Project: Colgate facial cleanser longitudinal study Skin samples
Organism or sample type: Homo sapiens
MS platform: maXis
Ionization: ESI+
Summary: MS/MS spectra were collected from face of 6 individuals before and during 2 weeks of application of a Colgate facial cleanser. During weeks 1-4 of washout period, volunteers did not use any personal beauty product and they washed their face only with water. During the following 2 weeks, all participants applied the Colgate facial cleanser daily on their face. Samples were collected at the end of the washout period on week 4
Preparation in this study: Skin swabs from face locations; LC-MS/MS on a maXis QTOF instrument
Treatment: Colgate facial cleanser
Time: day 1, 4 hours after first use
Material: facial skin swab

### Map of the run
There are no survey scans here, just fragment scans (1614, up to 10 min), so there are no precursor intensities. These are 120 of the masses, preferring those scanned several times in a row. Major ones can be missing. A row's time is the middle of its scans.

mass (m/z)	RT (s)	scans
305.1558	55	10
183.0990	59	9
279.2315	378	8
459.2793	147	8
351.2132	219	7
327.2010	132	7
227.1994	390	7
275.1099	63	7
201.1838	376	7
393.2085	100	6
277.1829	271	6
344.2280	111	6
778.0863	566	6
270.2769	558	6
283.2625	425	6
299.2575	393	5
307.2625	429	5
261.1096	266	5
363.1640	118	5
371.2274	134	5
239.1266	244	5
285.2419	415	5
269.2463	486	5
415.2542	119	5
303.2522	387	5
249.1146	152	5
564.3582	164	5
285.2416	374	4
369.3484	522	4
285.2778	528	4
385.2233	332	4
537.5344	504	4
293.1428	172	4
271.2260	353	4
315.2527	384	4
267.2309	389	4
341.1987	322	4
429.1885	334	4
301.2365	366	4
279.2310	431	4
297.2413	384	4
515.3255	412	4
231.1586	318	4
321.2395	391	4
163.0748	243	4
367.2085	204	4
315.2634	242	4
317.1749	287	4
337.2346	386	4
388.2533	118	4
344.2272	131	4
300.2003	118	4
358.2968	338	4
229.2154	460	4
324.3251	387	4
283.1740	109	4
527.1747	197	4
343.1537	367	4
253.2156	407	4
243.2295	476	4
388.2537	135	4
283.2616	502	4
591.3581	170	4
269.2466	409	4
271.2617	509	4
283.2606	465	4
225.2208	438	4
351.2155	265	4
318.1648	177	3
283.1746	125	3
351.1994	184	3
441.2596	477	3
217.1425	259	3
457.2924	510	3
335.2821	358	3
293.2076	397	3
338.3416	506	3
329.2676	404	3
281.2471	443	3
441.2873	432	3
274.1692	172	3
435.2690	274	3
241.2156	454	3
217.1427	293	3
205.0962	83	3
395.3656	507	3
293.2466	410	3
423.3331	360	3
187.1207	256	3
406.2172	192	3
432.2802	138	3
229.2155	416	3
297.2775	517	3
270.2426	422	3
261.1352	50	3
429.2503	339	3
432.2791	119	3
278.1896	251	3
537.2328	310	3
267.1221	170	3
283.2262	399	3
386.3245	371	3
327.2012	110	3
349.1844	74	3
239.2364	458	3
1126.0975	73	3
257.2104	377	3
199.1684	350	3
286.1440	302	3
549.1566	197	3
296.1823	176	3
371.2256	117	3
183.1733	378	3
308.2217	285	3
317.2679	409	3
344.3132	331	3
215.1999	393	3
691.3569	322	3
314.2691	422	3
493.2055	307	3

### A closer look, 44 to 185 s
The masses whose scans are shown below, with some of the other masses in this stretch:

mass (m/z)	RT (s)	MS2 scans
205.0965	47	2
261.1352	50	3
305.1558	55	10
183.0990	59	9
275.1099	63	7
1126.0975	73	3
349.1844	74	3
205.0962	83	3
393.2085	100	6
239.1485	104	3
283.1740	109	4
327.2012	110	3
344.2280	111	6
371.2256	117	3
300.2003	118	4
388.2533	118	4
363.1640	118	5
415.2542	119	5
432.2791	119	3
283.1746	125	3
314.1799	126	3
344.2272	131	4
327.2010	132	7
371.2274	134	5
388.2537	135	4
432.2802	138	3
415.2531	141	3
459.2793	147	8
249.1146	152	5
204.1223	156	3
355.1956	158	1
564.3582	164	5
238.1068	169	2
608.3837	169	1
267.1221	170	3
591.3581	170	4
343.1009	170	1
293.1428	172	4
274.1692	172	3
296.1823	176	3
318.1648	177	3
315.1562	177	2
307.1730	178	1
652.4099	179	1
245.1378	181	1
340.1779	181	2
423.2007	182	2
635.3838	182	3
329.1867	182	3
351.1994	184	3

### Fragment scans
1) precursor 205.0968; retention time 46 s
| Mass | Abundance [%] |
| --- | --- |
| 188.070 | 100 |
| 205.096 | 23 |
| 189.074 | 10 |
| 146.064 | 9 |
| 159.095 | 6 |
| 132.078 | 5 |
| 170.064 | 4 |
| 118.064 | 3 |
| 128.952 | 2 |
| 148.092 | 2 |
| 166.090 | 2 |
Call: Assigned ions: 188.070 C11H10NO2+, 118.064 C8H8N+. Putatively Tryptophan (C11H12N2O2, [M+H]+): NC(Cc1c[nH]c2ccccc12)C(=O)O Ambiguous: O=C(O)CNCc1c[nH]c2ccccc12 fits too.

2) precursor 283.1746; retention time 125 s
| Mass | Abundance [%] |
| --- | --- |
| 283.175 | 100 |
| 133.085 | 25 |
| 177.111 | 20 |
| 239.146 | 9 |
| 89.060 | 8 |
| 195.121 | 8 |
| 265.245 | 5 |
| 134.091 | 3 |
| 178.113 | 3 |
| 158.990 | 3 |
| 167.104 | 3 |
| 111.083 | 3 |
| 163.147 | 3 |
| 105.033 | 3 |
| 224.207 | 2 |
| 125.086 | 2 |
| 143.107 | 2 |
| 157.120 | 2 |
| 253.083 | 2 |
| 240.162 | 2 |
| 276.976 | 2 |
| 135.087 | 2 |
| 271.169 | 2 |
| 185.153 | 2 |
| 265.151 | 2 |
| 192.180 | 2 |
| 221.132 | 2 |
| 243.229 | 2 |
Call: Composition C12H27O7+; not identified further. May be an in-source fragment.

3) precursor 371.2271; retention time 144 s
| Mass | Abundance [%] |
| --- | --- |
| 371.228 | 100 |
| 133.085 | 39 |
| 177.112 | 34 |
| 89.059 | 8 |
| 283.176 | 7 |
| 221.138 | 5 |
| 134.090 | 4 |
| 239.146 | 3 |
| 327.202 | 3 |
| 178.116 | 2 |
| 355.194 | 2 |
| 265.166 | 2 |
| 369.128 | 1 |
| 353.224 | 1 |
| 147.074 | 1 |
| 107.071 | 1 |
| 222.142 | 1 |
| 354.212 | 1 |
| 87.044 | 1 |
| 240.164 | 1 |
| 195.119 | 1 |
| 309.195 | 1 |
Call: Composition C16H35O9+; not identified further. Likely class: Organooxygen compounds.

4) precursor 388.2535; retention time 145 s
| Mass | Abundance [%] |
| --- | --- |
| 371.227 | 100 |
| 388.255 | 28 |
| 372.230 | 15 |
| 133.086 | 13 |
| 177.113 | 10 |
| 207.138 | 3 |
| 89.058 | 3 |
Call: Neutral losses: NH3 to 371.227. Peaks explained: 371.227 C16H35O9+, 133.086 C6H13O3+. [M+NH4]+ of C16H34O9, probably Octaethylene glycol, OCCOCCOCCOCCOCCOCCOCCOCCO.
Ranked candidates for C16H34O9 [M+NH4]+: 89% Octaethylene glycol, OCCOCCOCCOCCOCCOCCOCCOCCO; 11% not listed

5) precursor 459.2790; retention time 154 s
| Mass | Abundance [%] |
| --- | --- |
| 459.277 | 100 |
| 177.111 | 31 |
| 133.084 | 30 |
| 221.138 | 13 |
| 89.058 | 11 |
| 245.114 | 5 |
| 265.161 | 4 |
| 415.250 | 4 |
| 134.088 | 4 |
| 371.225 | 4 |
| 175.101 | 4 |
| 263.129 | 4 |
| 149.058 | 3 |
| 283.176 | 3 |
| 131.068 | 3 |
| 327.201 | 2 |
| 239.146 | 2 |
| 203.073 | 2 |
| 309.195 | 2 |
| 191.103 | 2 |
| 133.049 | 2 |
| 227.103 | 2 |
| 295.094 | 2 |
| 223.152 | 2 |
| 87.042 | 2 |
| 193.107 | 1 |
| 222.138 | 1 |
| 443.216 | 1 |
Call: decaethylene glycol, OCCOCCOCCOCCOCCOCCOCCOCCOCCOCCO; C20H42O11, [M+H]+. No standard was run.
Ranked candidates for C20H42O11 [M+H]+: 93% decaethylene glycol, OCCOCCOCCOCCOCCOCCOCCOCCOCCOCCO; 7% not listed

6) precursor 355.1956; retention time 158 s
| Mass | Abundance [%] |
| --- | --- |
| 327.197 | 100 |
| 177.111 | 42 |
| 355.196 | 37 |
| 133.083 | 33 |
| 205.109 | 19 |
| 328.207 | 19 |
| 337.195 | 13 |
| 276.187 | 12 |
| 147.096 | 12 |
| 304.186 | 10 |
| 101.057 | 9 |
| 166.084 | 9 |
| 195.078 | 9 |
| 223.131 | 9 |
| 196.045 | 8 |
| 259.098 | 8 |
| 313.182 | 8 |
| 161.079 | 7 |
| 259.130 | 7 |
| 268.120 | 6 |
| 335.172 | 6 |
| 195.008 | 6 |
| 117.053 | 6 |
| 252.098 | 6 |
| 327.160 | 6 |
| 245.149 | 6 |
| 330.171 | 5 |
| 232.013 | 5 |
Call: Ion formula probably C15H31O9+. This scan alone may not settle the call.

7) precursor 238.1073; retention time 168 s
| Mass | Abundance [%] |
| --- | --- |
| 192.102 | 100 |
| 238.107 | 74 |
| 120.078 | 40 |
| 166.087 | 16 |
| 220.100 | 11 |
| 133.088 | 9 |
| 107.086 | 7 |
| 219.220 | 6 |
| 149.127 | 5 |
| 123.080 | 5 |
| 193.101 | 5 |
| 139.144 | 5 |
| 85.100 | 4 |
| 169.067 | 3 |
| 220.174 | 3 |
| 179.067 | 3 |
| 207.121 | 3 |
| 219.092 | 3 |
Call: Neutral losses: CH2O2 to 192.102. Peaks explained: 192.102 C11H14NO2+, 107.086 C8H11+. [M+H]+ of C12H15NO4; a weak lead is N-lactoyl-phenylalanine, CC(O)C(=O)NC(Cc1ccccc1)C(=O)O or something close to it.
Ranked candidates for C12H15NO4 [M+H]+: 31% N-lactoyl-phenylalanine, CC(O)C(=O)NC(Cc1ccccc1)C(=O)O; 6% 3-hydroxypropionyl phenylalanine, O=C(CCO)NC(Cc1ccccc1)C(=O)O; 63% not listed

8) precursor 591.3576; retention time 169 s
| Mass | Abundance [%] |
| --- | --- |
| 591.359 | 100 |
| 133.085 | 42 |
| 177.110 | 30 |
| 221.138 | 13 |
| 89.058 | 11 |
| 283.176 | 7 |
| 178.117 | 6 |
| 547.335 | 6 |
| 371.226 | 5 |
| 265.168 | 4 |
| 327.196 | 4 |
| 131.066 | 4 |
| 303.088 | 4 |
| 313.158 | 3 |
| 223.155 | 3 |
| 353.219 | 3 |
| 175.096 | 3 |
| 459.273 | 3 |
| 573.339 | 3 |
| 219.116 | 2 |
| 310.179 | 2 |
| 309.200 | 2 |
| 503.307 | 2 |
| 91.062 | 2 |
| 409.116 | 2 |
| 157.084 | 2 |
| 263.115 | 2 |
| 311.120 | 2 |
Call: Fragment formulas: 221.138 C10H21O5+, 133.085 C6H13O3+. [M+H]+ of C26H54O14, probably HO-PEG13-OH, OCCOCCOCCOCCOCCOCCOCCOCCOCCOCCOCCOCCOCCO.
Ranked candidates for C26H54O14 [M+H]+: 87% HO-PEG13-OH, OCCOCCOCCOCCOCCOCCOCCOCCOCCOCCOCCOCCOCCO; 13% not listed

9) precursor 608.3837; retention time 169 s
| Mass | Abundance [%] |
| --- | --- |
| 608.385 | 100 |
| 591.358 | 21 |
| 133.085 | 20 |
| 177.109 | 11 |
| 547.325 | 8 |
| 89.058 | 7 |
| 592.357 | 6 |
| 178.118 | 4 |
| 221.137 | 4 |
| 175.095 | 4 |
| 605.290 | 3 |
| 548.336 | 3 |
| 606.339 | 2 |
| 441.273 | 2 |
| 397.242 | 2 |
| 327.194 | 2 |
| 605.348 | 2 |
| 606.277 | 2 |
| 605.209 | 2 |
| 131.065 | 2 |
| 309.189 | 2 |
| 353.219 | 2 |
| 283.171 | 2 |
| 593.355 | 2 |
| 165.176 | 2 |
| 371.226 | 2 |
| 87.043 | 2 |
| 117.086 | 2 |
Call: Appears at about the same time as scan 8, and the two masses fit one molecule, C26H54O14, as [M+H]+ there and [M+NH4]+ here. The ion is then C26H58NO14+.

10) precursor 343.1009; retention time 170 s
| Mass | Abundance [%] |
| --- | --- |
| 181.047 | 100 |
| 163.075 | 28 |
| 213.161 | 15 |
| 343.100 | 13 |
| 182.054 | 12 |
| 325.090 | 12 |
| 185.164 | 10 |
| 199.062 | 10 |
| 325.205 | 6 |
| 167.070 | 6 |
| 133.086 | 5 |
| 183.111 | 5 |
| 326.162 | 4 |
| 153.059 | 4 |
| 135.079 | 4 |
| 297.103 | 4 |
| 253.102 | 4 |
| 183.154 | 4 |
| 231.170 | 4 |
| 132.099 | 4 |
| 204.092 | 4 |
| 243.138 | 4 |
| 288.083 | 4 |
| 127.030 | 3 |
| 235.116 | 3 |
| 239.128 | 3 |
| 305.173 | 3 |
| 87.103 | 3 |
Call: Neutral losses: H2O to 325.090, C6H10O5 to 181.047. Ion formula probably C15H19O9+. This scan alone may not settle the call. Some main peaks are unassigned, so the spectrum may be mixed.

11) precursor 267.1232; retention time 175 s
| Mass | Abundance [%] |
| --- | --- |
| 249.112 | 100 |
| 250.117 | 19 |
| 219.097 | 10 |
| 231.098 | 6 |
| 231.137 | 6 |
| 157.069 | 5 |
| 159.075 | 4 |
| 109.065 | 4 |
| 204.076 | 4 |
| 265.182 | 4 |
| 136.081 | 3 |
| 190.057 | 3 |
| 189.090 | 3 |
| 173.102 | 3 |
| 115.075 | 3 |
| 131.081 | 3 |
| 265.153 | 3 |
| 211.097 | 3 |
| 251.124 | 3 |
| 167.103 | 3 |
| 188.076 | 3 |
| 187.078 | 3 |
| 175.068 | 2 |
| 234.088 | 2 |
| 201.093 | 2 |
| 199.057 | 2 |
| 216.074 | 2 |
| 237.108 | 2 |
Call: Neutral losses: H2O to 249.112. Ion formula probably C14H19O5+. This scan alone may not settle the call.

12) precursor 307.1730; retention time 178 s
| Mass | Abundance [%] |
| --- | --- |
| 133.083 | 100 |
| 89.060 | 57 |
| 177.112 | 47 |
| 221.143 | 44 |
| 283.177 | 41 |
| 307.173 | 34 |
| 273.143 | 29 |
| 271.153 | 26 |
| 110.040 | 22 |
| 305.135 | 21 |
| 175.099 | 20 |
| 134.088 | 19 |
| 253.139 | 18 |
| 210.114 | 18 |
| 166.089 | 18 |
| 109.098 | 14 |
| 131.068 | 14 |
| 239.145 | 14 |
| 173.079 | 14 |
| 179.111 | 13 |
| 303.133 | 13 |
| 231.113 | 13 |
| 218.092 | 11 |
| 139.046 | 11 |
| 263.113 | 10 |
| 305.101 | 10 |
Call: Neutral losses: 2 H2O to 271.153. By mass alone: 89.060 C4H9O2+. Possible markers: 89.060 (polyethylene glycol unit). No formula scored well. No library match.

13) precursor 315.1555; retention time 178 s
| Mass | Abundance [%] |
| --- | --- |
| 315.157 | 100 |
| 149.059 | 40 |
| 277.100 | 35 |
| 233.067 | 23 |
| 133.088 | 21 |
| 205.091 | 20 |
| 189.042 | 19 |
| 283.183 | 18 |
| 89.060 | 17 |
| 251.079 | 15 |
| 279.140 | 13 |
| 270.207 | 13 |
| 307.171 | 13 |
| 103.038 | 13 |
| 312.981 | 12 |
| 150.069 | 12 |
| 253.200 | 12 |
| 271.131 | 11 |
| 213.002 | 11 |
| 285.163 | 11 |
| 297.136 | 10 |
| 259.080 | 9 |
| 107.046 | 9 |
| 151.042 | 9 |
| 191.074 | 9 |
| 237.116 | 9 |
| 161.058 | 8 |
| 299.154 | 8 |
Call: Ion formula probably C19H23O4+. This scan alone may not settle the call. Some main peaks are unassigned, so the spectrum may be mixed.

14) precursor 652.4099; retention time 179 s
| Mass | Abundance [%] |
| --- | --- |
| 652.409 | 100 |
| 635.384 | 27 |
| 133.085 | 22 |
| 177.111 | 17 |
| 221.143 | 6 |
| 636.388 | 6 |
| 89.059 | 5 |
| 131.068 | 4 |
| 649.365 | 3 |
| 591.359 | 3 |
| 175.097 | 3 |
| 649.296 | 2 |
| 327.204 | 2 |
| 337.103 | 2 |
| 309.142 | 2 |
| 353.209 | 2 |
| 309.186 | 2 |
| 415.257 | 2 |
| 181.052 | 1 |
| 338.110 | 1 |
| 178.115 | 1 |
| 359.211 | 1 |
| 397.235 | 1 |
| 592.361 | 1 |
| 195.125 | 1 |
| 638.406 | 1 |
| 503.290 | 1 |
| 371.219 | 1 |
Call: Neutral losses: NH3 to 635.384. Peaks explained: 635.384 C28H59O15+, 177.111 C8H17O4+, 133.085 C6H13O3+, 89.059 C4H9O2+. [M+NH4]+ of C28H58O15, probably HO-PEG14-OH, OCCOCCOCCOCCOCCOCCOCCOCCOCCOCCOCCOCCOCCOCCO. Likely class: Organooxygen compounds.
Ranked candidates for C28H58O15 [M+NH4]+: 79% HO-PEG14-OH, OCCOCCOCCOCCOCCOCCOCCOCCOCCOCCOCCOCCOCCOCCO; 21% not listed

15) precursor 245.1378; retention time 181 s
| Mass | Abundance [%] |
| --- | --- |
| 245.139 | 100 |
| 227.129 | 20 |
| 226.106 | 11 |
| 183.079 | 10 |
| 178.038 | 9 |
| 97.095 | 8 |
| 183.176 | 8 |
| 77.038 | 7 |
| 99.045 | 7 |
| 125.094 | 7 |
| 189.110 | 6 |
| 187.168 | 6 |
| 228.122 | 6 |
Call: Ion formula probably C12H21O5+. This scan alone may not settle the call.

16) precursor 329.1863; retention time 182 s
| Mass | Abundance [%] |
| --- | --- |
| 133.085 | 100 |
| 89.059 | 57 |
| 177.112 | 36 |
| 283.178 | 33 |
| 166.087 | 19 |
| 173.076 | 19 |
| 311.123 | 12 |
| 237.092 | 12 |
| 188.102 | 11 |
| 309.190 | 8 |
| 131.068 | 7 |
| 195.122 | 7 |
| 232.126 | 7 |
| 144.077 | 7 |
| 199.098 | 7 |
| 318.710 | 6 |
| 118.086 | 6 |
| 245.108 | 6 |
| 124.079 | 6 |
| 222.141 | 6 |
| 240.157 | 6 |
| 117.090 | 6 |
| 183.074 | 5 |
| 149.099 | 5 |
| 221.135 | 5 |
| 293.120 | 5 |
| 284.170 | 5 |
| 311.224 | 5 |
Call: Ion formula probably C19H25N2O3+. This scan alone may not settle the call.

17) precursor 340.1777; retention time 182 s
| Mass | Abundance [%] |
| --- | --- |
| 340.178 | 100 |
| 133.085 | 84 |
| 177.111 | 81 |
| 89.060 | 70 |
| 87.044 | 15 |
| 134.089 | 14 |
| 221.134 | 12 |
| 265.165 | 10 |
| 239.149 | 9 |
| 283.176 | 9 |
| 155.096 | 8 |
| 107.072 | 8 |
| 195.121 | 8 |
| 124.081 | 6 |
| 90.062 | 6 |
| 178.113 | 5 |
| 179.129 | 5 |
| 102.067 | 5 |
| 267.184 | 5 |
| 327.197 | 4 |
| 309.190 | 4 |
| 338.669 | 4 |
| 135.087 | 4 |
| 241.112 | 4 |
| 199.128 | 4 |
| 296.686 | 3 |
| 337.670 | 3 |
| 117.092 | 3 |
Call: Ion formula probably C14H30NO6S+. This scan alone may not settle the call.

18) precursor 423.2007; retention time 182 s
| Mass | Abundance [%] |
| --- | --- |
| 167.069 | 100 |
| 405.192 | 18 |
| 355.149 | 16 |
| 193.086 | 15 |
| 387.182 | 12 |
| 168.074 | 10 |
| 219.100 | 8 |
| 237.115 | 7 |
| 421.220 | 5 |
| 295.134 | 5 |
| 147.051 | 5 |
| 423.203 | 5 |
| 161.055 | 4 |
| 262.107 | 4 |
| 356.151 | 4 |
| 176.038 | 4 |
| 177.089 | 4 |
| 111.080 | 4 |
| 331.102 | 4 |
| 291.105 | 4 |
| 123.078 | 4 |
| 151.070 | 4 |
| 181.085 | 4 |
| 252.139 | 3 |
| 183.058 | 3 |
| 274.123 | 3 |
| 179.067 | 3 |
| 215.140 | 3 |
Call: Neutral losses: H2O to 405.192, 2 H2O to 387.182. [M+H]+ of C22H30O8; best candidate, uncertain: 5,5'-Dimethoxysecoisolariciresinol, COc1cc(CC(CO)C(CO)Cc2cc(OC)c(O)c(OC)c2)cc(OC)c1O.
Ranked candidates for C22H30O8 [M+H]+: 54% 5,5'-Dimethoxysecoisolariciresinol, COc1cc(CC(CO)C(CO)Cc2cc(OC)c(O)c(OC)c2)cc(OC)c1O; 46% not listed

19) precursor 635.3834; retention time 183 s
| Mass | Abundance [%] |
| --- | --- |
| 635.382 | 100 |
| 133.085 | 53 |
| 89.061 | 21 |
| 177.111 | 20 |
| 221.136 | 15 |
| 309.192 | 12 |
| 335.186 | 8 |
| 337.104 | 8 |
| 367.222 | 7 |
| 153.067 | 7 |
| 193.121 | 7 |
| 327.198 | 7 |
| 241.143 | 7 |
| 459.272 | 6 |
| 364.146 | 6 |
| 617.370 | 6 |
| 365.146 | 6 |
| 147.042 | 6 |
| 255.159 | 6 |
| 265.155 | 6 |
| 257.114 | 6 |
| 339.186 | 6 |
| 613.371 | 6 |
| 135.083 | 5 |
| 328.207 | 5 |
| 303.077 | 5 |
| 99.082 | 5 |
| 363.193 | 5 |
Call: Comes out with scan 14, and together they fit one molecule, C28H58O15, as [M+NH4]+ there and [M+H]+ here. Neutral losses: H2O to 617.370. Fragment formulas: 335.186 C19H27O5+, 309.192 C14H29O7+, 221.136 C10H21O5+, 193.121 C12H17O2+, 177.111 C8H17O4+, 133.085 C6H13O3+. [M+H]+ of C28H58O15, probably HO-PEG14-OH, OCCOCCOCCOCCOCCOCCOCCOCCOCCOCCOCCOCCOCCOCCO.
Ranked candidates for C28H58O15 [M+H]+: 83% HO-PEG14-OH, OCCOCCOCCOCCOCCOCCOCCOCCOCCOCCOCCOCCOCCOCCO; 17% not listed

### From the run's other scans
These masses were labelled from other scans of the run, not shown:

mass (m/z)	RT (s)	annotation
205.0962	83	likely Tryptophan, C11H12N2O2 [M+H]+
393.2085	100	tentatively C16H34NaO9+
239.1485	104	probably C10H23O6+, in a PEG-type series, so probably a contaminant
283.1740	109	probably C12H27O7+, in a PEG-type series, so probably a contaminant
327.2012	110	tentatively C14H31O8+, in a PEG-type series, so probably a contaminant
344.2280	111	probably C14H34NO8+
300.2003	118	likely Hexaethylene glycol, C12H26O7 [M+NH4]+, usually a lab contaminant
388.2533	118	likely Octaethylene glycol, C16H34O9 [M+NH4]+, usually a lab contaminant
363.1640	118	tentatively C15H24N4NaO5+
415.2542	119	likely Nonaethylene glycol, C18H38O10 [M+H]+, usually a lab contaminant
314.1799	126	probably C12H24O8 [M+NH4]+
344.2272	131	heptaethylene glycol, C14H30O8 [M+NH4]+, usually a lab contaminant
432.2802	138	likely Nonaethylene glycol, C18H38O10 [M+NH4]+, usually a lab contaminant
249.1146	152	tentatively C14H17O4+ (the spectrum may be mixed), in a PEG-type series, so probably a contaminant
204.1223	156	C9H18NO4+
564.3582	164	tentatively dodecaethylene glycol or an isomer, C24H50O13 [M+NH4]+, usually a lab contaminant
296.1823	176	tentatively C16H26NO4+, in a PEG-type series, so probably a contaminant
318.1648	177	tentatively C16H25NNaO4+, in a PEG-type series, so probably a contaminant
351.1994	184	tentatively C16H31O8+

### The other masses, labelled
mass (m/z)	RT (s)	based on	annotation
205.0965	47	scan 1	putatively Tryptophan or an isomer, C11H12N2O2 [M+H]+
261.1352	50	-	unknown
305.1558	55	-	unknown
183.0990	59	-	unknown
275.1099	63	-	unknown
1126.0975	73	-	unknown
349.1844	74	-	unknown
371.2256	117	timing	probably [M+H]+ of the molecule that gives 388.2533 (likely Octaethylene glycol), usually a lab contaminant
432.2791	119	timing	probably [M+NH4]+ of the molecule that gives 415.2542 (likely Nonaethylene glycol), usually a lab contaminant
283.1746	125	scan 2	C12H27O7+, in a PEG-type series, so probably a contaminant
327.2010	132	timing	probably [M+H]+ of the molecule that gives 344.2272 (heptaethylene glycol), usually a lab contaminant
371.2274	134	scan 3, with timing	probably [M+H]+ of the molecule that gives 388.2537 (likely Octaethylene glycol), usually a lab contaminant
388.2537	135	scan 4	likely Octaethylene glycol, C16H34O9 [M+NH4]+, usually a lab contaminant
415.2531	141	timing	probably [M+H]+ of the molecule that gives 432.2802 (likely Nonaethylene glycol), usually a lab contaminant
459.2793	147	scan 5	decaethylene glycol, C20H42O11 [M+H]+, usually a lab contaminant
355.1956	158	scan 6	tentatively C15H31O9+
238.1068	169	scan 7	tentatively N-lactoyl-phenylalanine or an isomer, C12H15NO4 [M+H]+
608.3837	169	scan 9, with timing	probably [M+NH4]+ of the molecule that gives 591.3581 (likely HO-PEG13-OH), usually a lab contaminant
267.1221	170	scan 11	tentatively C14H19O5+
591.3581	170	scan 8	likely HO-PEG13-OH, C26H54O14 [M+H]+, usually a lab contaminant
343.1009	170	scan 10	tentatively C15H19O9+ (the spectrum may be mixed)
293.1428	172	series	probably an ethoxylated polymer, one of a series 44.026 Da apart in neutral mass
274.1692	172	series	probably an ethoxylated polymer, one of a series 44.026 Da apart in neutral mass
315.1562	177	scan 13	tentatively C19H23O4+ (the spectrum may be mixed), in a PEG-type series, so probably a contaminant
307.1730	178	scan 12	unknown
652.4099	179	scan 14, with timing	probably [M+NH4]+ of the molecule that gives 635.3838 (likely HO-PEG14-OH), usually a lab contaminant
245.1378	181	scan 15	tentatively C12H21O5+
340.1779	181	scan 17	tentatively C14H30NO6S+, in a PEG-type series, so probably a contaminant
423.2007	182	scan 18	tentatively 5,5'-Dimethoxysecoisolariciresinol, C22H30O8 [M+H]+
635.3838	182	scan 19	likely HO-PEG14-OH, C28H58O15 [M+H]+, usually a lab contaminant
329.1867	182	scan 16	tentatively C19H25N2O3+

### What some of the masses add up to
- At 118 s, 2 masses probably come from one molecule, likely Octaethylene glycol (C16H34O9), usually a lab contaminant: 388.2533 [M+NH4]+ and 371.2256 [M+H]+.
- At 119 s, 2 masses probably come from one molecule, likely Nonaethylene glycol (C18H38O10), usually a lab contaminant: 415.2542 [M+H]+ and 432.2791 [M+NH4]+.
- At 131 s, 2 masses probably come from one molecule, heptaethylene glycol (C14H30O8), usually a lab contaminant: 344.2272 [M+NH4]+ and 327.2010 [M+H]+.
- At 135 s, 2 masses probably come from one molecule, likely Octaethylene glycol (C16H34O9), usually a lab contaminant: 388.2537 [M+NH4]+ and 371.2274 [M+H]+.
- At 138 s, 2 masses probably come from one molecule, likely Nonaethylene glycol (C18H38O10), usually a lab contaminant: 432.2802 [M+NH4]+ and 415.2531 [M+H]+.
- At 170 s, 2 masses probably come from one molecule, likely HO-PEG13-OH (C26H54O14), usually a lab contaminant: 591.3581 [M+H]+ and 608.3837 [M+NH4]+.
- At 182 s, 2 masses probably come from one molecule, likely HO-PEG14-OH (C28H58O15), usually a lab contaminant: 635.3838 [M+H]+ and 652.4099 [M+NH4]+.